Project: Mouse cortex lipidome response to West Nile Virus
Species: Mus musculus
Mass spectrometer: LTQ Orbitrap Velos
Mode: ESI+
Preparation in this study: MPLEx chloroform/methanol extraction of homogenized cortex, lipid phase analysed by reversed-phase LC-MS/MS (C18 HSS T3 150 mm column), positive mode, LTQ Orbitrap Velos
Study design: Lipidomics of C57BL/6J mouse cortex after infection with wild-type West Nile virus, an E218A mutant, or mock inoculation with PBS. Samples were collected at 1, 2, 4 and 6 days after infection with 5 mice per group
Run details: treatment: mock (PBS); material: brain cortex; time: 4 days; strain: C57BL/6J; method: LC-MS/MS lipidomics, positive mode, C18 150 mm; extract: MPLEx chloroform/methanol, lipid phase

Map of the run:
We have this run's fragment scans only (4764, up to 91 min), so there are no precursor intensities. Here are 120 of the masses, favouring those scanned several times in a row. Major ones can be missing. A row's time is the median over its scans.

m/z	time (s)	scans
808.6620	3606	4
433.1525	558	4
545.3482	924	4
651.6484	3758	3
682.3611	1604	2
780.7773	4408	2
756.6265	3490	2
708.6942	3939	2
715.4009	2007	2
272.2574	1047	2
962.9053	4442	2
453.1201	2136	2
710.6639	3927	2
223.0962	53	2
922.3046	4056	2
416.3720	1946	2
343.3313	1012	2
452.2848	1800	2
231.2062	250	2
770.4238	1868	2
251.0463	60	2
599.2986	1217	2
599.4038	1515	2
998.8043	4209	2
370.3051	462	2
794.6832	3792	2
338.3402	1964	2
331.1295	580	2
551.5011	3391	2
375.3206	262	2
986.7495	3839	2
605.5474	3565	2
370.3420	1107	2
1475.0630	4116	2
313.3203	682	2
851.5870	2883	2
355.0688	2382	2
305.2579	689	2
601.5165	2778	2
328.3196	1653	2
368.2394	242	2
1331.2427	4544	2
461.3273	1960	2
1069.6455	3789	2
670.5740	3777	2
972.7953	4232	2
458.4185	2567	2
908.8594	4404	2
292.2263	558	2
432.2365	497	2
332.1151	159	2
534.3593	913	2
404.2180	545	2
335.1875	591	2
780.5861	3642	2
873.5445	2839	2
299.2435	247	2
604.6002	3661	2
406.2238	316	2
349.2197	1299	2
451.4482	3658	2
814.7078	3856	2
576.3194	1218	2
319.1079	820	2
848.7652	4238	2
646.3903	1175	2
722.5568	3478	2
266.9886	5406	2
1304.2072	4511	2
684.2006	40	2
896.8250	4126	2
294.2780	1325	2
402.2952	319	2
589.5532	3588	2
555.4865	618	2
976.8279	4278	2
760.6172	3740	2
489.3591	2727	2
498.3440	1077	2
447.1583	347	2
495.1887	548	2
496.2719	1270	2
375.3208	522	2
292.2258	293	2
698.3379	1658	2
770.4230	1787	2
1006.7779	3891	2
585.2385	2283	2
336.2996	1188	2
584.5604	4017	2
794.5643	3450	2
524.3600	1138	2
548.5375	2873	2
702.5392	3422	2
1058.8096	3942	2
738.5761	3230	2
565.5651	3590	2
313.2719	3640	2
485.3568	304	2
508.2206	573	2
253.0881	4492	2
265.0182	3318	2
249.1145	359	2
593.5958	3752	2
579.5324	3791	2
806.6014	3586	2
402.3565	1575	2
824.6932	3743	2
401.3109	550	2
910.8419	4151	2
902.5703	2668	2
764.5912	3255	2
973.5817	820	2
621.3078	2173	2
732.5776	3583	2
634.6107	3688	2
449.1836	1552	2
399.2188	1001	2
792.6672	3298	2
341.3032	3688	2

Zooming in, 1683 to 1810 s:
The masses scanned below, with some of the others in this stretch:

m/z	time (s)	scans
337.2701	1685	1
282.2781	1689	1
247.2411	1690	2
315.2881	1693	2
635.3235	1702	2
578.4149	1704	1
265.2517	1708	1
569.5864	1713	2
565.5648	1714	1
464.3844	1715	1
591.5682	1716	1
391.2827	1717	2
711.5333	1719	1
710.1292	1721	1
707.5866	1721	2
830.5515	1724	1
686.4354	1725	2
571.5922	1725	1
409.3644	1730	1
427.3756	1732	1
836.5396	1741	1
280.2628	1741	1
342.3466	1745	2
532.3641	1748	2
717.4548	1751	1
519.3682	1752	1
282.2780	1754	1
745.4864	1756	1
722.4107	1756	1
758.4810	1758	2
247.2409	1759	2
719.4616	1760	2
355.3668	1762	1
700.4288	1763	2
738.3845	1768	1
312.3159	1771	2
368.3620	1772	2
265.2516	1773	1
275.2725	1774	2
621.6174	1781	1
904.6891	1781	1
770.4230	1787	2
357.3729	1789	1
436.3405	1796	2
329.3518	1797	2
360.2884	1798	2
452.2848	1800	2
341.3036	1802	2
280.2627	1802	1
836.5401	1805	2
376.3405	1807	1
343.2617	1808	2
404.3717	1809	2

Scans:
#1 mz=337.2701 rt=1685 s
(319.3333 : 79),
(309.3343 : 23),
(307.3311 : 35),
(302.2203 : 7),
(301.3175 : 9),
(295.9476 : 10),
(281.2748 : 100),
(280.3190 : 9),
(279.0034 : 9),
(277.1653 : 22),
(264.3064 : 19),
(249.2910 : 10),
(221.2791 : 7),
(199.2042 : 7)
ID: Ion formula probably C19H38NaO3+. This ion alone may not settle the call.

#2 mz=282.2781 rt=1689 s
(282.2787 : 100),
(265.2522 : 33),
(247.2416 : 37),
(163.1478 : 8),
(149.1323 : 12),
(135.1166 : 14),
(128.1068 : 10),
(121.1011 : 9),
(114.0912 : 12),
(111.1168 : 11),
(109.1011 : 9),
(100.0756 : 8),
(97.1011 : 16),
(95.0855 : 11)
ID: Tentatively the lipid FA 18:1 amide (C18H35NO, [M+H]+). Confidence 0.50.
Annotated peaks: 282.2787 precursor; 265.2522 C18H33O+; 247.2416 C18H31+; 149.1323 C11H17+; 135.1166 C10H15+; 128.1068 C7H14NO+; 121.1011 C9H13+; 114.0912 C6H12NO+; 111.1168 C8H15+; 109.1011 C8H13+; 100.0756 C5H10NO+; 97.1011 C7H13+; 95.0855 C7H11+

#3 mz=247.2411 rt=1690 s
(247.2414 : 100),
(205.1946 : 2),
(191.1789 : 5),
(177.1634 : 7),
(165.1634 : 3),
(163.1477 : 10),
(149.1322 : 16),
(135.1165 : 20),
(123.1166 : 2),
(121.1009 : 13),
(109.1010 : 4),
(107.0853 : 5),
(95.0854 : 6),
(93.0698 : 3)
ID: Ion formula C18H31+; adduct and structure open. Possibly formed in the source. Confidence 1.00.
Annotated peaks: 247.2414 precursor; 205.1946 C15H25+; 191.1789 C14H23+; 177.1634 C13H21+; 165.1634 C12H21+; 163.1477 C12H19+; 149.1322 C11H17+; 135.1165 C10H15+; 123.1166 C9H15+; 121.1009 C9H13+; 109.1010 C8H13+; 107.0853 C8H11+; 95.0854 C7H11+; 93.0698 C7H9+

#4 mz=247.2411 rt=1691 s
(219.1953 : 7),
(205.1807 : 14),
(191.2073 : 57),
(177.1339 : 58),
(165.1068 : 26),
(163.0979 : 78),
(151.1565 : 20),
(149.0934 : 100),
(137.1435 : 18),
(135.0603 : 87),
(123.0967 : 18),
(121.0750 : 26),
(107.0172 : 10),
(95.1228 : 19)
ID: Ion formula C18H31+; adduct and structure open. This scan alone may not settle the call. Much of the strong signal is not assigned to this ion.

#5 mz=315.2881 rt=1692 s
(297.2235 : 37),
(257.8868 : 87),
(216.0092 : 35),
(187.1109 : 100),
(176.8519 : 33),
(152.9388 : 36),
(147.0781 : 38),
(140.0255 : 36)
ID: Ion formula probably C19H39O3+. This scan alone may not settle the call.

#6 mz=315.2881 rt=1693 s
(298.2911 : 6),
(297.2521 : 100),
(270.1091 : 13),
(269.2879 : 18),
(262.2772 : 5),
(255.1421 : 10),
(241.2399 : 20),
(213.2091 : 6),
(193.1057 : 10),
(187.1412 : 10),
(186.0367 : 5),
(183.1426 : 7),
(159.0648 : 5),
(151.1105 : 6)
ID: Ion formula probably C19H39O3+. This scan alone may not settle the call. Much of the strong signal is not assigned to this ion.

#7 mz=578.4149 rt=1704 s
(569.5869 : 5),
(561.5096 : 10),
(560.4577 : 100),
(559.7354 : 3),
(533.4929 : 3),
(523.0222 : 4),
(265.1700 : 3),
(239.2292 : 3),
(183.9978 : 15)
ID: Ion formula C30H61NO7P+; adduct and structure open. This scan alone may not settle the call. Much of the strong signal is not assigned to this ion.

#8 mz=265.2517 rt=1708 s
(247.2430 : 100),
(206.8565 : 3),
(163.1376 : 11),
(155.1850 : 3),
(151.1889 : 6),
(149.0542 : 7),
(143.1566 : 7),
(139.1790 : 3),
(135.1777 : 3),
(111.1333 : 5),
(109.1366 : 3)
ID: Ion formula C18H33O+; adduct and structure open. This scan alone may not settle the call.

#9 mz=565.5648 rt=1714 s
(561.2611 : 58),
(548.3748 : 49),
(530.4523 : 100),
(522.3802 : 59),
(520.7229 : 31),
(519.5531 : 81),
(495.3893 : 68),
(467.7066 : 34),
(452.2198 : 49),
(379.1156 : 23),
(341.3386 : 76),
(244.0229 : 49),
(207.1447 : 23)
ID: Ion formula C36H73N2O2+; adduct and structure open. This scan alone may not settle the call.

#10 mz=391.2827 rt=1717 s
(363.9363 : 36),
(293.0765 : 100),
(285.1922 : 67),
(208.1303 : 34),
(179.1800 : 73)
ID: Ion formula C24H39O4+; adduct and structure open.

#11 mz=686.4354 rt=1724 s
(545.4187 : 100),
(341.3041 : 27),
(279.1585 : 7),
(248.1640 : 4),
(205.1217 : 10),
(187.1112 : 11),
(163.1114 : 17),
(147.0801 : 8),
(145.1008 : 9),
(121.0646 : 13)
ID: Precursor loses C2H8NO4P to 545.4187. Low-mass fragments fit 163.1114 C11H15O+, 145.1008 C11H13+, 121.0646 C8H9O+. Candidate ion formulas, none certain: C36H65NO9P+ 0.49. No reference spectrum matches.

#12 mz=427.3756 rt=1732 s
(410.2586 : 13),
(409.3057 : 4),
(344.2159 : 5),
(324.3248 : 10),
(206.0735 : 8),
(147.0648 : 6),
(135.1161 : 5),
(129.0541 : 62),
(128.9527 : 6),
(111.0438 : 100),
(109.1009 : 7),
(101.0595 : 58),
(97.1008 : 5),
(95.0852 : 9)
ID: Ion C26H51O4+, likely [M+H]+ of C26H50O4; structure open. Confidence 0.96.
Annotated peaks: 147.0648 C6H11O4+; 135.1161 C10H15+; 129.0541 C6H9O3+; 111.0438 C6H7O2+; 109.1009 C8H13+; 101.0595 C5H9O2+; 97.1008 C7H13+; 95.0852 C7H11+
Possible structures for C26H50O4 [M+H]+ (probability): bis(8-methylnonyl) hexanedioate, CC(C)CCCCCCCOC(=O)CCCCC(=O)OCCCCCCCC(C)C, p=0.21; didecyl hexanedioate, CCCCCCCCCCOC(=O)CCCCC(=O)OCCCCCCCCCC, p=0.08; bis(5-methyl-2-propan-2-ylhexyl) hexanedioate, CC(C)CCC(COC(=O)CCCCC(=O)OCC(CCC(C)C)C(C)C)C(C)C, p=0.03; not listed, p=0.68

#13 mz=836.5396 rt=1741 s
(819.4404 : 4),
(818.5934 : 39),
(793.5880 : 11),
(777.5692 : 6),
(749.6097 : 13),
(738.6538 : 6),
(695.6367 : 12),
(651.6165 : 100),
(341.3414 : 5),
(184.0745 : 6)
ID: Ion formula probably C46H79NO10P+. Much of the strong signal is not assigned to this ion.

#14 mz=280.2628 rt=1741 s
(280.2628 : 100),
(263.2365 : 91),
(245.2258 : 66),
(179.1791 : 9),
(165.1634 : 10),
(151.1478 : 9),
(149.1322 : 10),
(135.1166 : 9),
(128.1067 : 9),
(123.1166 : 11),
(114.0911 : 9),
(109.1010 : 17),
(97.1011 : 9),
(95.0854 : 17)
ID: Ion formula C18H34NO+; adduct and structure open. Confidence 1.00.
Annotated peaks: 280.2628 precursor; 263.2365 C18H31O+; 245.2258 C18H29+; 179.1791 C13H23+; 165.1634 C12H21+; 151.1478 C11H19+; 149.1322 C11H17+; 135.1166 C10H15+; 128.1067 C7H14NO+; 123.1166 C9H15+; 114.0911 C6H12NO+; 109.1010 C8H13+; 97.1011 C7H13+; 95.0854 C7H11+

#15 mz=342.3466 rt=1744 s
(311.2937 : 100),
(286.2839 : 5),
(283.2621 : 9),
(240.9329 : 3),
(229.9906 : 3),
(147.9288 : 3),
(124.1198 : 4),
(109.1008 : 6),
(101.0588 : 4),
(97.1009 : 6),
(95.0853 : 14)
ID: Low-mass fragments fit 109.1008 C8H13+, 97.1009 C7H13+, 95.0853 C7H11+. Candidate ion formulas, none certain: C20H44N3O+ 0.37. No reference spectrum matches.

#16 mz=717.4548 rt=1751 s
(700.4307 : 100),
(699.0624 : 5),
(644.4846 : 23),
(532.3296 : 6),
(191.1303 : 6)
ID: Likely Antioxidant TH-1790, Cc1cc(C(C)(C)C)c(O)c(C)c1Cn1c(=O)n(Cc2c(C)cc(C(C)(C)C)c(O)c2C)c(=O)n(Cc2c(C)cc(C(C)(C)C)c(O)c2C)c1=O (C42H57N3O6, [M+NH4]+). This scan alone may not settle the call. Confidence 0.76.
Annotated peaks: 700.4307 C42H58N3O6+
Possible structures for C42H57N3O6 [M+NH4]+ (probability): Antioxidant TH-1790, Cc1cc(C(C)(C)C)c(O)c(C)c1Cn1c(=O)n(Cc2c(C)cc(C(C)(C)C)c(O)c2C)c(=O)n(Cc2c(C)cc(C(C)(C)C)c(O)c2C)c1=O, p=0.76; not listed, p=0.24

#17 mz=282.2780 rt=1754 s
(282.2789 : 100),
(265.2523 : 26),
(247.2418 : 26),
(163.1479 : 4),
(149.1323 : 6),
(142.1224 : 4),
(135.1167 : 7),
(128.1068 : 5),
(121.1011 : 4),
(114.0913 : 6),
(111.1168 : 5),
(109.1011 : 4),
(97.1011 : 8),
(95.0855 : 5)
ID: Tentatively the lipid FA 18:1 amide (C18H35NO, [M+H]+). Confidence 0.50.
Annotated peaks: 282.2789 precursor; 265.2523 C18H33O+; 247.2418 C18H31+; 149.1323 C11H17+; 142.1224 C8H16NO+; 135.1167 C10H15+; 128.1068 C7H14NO+; 121.1011 C9H13+; 114.0913 C6H12NO+; 111.1168 C8H15+; 109.1011 C8H13+; 97.1011 C7H13+; 95.0855 C7H11+

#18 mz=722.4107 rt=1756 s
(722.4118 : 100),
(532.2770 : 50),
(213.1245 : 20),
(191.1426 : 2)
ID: Tentatively Antioxidant TH-1790, Cc1cc(C(C)(C)C)c(O)c(C)c1Cn1c(=O)n(Cc2c(C)cc(C(C)(C)C)c(O)c2C)c(=O)n(Cc2c(C)cc(C(C)(C)C)c(O)c2C)c1=O (C42H57N3O6, [M+Na]+). Confidence 0.57.
Annotated peaks: 722.4118 precursor; 213.1245 C13H18NaO+; 191.1426 C13H19O+
Possible structures for C42H57N3O6 [M+Na]+ (probability): Antioxidant TH-1790, Cc1cc(C(C)(C)C)c(O)c(C)c1Cn1c(=O)n(Cc2c(C)cc(C(C)(C)C)c(O)c2C)c(=O)n(Cc2c(C)cc(C(C)(C)C)c(O)c2C)c1=O, p=0.57; CCc1cc(Cn2c(=O)n(Cc3cc(CC)c(O)c(C(C)(C)C)c3)c(=O)n(Cc3cc(CC)c(O)c(C(C)(C)C)c3)c2=O)cc(C(C)(C)C)c1O, p=0.04; CC(C)c1cc(Cn2c(=O)n(Cc3cc(C(C)C)c(O)c(C(C)C)c3)c(=O)n(Cc3cc(C(C)C)c(O)c(C(C)C)c3)c2=O)cc(C(C)C)c1O, p=0.04; not listed, p=0.35

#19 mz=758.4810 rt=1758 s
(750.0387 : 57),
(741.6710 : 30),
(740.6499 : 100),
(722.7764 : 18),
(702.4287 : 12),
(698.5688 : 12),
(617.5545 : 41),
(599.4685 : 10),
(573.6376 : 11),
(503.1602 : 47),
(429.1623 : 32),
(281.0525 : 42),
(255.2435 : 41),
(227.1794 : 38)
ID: Ion formula probably C44H64N5O6+. This ion alone may not settle the call. Much of the strong signal is not assigned to this ion.

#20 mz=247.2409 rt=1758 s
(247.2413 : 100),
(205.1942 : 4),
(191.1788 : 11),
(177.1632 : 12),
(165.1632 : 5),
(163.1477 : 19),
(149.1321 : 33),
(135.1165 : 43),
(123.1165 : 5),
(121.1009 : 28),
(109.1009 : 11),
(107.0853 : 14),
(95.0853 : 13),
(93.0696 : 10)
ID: Ion formula C18H31+; adduct and structure open. Confidence 1.00.
Annotated peaks: 247.2413 precursor; 205.1942 C15H25+; 191.1788 C14H23+; 177.1632 C13H21+; 165.1632 C12H21+; 163.1477 C12H19+; 149.1321 C11H17+; 135.1165 C10H15+; 123.1165 C9H15+; 121.1009 C9H13+; 109.1009 C8H13+; 107.0853 C8H11+; 95.0853 C7H11+; 93.0696 C7H9+

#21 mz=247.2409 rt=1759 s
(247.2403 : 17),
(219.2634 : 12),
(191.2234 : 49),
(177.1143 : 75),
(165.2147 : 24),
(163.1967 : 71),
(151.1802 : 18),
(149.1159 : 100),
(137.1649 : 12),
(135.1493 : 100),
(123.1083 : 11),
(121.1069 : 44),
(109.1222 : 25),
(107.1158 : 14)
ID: Ion formula C18H31+; adduct and structure open. This scan alone may not settle the call. Much of the strong signal is not assigned to this ion.

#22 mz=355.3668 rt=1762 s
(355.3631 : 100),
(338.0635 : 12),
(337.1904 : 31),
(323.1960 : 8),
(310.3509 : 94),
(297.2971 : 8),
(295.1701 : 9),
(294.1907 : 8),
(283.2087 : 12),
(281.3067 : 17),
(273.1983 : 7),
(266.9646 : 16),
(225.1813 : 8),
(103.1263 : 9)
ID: Likely siloxane background ion. This scan alone may not settle the call. Confidence 0.93.

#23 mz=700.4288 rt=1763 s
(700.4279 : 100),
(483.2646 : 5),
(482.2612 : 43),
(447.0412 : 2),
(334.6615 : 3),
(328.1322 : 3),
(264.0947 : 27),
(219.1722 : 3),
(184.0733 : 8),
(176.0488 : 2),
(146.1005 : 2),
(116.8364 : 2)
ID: Ion formula probably C42H58N3O6+. This ion alone may not settle the call.

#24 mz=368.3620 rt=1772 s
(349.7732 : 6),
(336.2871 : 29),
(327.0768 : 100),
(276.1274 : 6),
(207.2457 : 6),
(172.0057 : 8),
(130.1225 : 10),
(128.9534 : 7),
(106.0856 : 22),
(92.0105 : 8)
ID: Low-mass fragments fit 130.1225 C7H16NO+, 106.0856 C4H12NO2+. No confident formula. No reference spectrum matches.

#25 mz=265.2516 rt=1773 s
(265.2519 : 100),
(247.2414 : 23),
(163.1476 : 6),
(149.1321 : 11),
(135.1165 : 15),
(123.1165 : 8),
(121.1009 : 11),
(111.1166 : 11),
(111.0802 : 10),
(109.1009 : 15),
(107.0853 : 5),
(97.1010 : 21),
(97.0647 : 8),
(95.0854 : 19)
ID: Ion formula C18H33O+; adduct and structure open. Confidence 1.00.
Annotated peaks: 265.2519 precursor; 247.2414 C18H31+; 163.1476 C12H19+; 149.1321 C11H17+; 135.1165 C10H15+; 123.1165 C9H15+; 121.1009 C9H13+; 111.1166 C8H15+; 111.0802 C7H11O+; 109.1009 C8H13+; 107.0853 C8H11+; 97.1010 C7H13+; 97.0647 C6H9O+; 95.0854 C7H11+

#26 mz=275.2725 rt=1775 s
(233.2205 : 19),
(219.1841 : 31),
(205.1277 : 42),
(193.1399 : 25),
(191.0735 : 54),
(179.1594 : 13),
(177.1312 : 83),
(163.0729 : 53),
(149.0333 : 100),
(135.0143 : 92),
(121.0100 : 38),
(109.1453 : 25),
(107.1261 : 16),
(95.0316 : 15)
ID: Ion formula C20H35+; adduct and structure open. This scan alone may not settle the call. Much of the strong signal is not assigned to this ion.

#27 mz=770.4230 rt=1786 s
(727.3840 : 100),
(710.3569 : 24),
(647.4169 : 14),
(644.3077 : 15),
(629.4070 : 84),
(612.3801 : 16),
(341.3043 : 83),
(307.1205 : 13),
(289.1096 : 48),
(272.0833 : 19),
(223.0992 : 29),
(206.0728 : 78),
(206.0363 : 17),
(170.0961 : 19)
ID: Precursor loses C2H8NO4P to 629.4070. Low-mass fragments fit 170.0961 C12H12N+. No confident formula. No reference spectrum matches.

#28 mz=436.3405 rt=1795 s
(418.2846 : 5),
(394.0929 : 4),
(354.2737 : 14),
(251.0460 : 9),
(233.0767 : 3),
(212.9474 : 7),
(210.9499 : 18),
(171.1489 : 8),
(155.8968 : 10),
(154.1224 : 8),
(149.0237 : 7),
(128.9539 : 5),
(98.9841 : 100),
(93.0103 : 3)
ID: Ion formula probably C26H46NO4+. This scan alone may not settle the call. Much of the strong signal is not assigned to this ion.

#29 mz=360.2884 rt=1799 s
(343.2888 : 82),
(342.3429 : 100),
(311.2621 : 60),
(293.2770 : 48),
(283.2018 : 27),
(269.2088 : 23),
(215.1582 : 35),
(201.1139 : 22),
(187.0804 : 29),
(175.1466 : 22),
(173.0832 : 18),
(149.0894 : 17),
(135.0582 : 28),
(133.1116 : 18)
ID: Ion formula C23H38NO2+; adduct and structure open. This scan alone may not settle the call. Much of the strong signal is not assigned to this ion.

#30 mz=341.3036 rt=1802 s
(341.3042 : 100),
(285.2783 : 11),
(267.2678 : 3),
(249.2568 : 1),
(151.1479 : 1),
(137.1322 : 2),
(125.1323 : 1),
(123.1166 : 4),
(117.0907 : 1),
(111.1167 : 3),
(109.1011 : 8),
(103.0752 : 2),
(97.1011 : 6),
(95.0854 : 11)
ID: Ion formula C21H41O3+; adduct and structure open. Possibly formed in the source. Confidence 1.00.
Annotated peaks: 341.3042 precursor; 285.2783 C18H37O2+; 267.2678 C18H35O+; 249.2568 C18H33+; 151.1479 C11H19+; 137.1322 C10H17+; 125.1323 C9H17+; 123.1166 C9H15+; 117.0907 C6H13O2+; 111.1167 C8H15+; 109.1011 C8H13+; 103.0752 C5H11O2+; 97.1011 C7H13+; 95.0854 C7H11+

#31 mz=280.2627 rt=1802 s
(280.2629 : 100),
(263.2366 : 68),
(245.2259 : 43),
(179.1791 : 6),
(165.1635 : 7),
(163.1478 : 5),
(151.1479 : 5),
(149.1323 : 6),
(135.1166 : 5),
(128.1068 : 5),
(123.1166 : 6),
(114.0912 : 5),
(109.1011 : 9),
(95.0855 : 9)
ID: Ion formula C18H34NO+; adduct and structure open. Confidence 1.00. Likely class: Fatty Acyls.
Annotated peaks: 280.2629 precursor; 263.2366 C18H31O+; 245.2259 C18H29+; 179.1791 C13H23+; 165.1635 C12H21+; 163.1478 C12H19+; 151.1479 C11H19+; 149.1323 C11H17+; 135.1166 C10H15+; 128.1068 C7H14NO+; 123.1166 C9H15+; 114.0912 C6H12NO+; 109.1011 C8H13+; 95.0855 C7H11+

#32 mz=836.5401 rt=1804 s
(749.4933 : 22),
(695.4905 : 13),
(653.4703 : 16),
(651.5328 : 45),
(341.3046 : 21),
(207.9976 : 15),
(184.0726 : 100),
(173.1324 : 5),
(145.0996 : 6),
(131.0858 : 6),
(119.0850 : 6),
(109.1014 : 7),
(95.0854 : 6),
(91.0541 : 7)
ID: PS 40:6, C46H78NO10P, [M+H]+; phosphatidylserine by its class-specific fragments.
Annotated peaks: 695.4905 C39H70NO7P+•; 341.3046 C21H41O3+; 173.1324 C13H17+; 131.0858 C10H11+; 119.0850 C9H11+; 109.1014 C8H13+; 95.0854 C7H11+; 91.0541 C7H7+

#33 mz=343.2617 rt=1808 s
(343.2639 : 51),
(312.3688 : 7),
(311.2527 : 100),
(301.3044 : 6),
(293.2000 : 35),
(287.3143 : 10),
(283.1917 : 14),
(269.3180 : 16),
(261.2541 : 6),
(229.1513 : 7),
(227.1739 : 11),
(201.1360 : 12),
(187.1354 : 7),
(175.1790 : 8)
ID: Ion formula C23H35O2+; adduct and structure open. This scan alone may not settle the call. Much of the strong signal is not assigned to this ion.

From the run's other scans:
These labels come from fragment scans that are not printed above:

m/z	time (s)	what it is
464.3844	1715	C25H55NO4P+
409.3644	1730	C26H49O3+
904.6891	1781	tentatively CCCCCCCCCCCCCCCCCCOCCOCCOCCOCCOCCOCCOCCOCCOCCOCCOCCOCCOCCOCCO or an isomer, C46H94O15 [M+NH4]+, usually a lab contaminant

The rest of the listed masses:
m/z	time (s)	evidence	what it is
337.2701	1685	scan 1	tentatively C19H38NaO3+
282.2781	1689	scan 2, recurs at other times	tentatively FA 18:1 amide, C18H35NO [M+H]+, usually a lab contaminant (perhaps background, or a peak's tail)
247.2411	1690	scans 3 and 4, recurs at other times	C18H31+ (perhaps background, or a peak's tail)
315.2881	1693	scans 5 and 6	tentatively C19H39O3+
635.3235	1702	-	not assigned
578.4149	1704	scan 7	probably C30H61NO7P+ (the spectrum may be mixed)
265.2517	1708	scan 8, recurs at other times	probably C18H33O+ (perhaps background, or a peak's tail)
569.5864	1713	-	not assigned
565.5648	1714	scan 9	probably C36H73N2O2+
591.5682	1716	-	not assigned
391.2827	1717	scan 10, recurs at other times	probably C24H39O4+ (perhaps background, or a peak's tail)
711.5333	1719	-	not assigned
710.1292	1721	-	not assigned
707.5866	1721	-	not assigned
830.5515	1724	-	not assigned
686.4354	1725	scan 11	not assigned
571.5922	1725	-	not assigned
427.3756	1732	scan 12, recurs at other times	probably C26H50O4 [M+H]+ (perhaps background, or a peak's tail)
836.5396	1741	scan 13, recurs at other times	tentatively C46H79NO10P+ (the spectrum may be mixed) (perhaps background, or a peak's tail)
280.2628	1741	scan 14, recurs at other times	C18H34NO+ (perhaps background, or a peak's tail)
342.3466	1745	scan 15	not assigned
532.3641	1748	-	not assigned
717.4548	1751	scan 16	likely Antioxidant TH-1790, C42H57N3O6 [M+NH4]+, usually a lab contaminant
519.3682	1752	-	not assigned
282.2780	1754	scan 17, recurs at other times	tentatively FA 18:1 amide, C18H35NO [M+H]+, usually a lab contaminant (perhaps background, or a peak's tail)
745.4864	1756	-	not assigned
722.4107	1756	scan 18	tentatively Antioxidant TH-1790, C42H57N3O6 [M+Na]+, usually a lab contaminant
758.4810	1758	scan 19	tentatively C44H64N5O6+ (the spectrum may be mixed)
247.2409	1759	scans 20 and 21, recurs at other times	C18H31+ (perhaps background, or a peak's tail)
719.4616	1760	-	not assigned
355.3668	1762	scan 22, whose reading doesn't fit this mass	not assigned
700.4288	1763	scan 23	tentatively C42H58N3O6+
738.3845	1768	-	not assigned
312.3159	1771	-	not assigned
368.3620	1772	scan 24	not assigned
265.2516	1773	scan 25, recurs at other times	C18H33O+ (perhaps background, or a peak's tail)
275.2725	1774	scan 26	probably C20H35+ (the spectrum may be mixed)
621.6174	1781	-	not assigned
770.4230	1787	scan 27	not assigned
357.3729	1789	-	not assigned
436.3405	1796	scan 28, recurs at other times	tentatively C26H46NO4+ (the spectrum may be mixed) (perhaps background, or a peak's tail)
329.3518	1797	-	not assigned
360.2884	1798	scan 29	probably C23H38NO2+ (the spectrum may be mixed)
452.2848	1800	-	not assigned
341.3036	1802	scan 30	C21H41O3+
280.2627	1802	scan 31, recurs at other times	C18H34NO+ (perhaps background, or a peak's tail)
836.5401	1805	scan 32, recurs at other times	PS 40:6, C46H78NO10P [M+H]+ (perhaps background, or a peak's tail)
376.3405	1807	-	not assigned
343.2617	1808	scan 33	probably C23H35O2+ (the spectrum may be mixed)
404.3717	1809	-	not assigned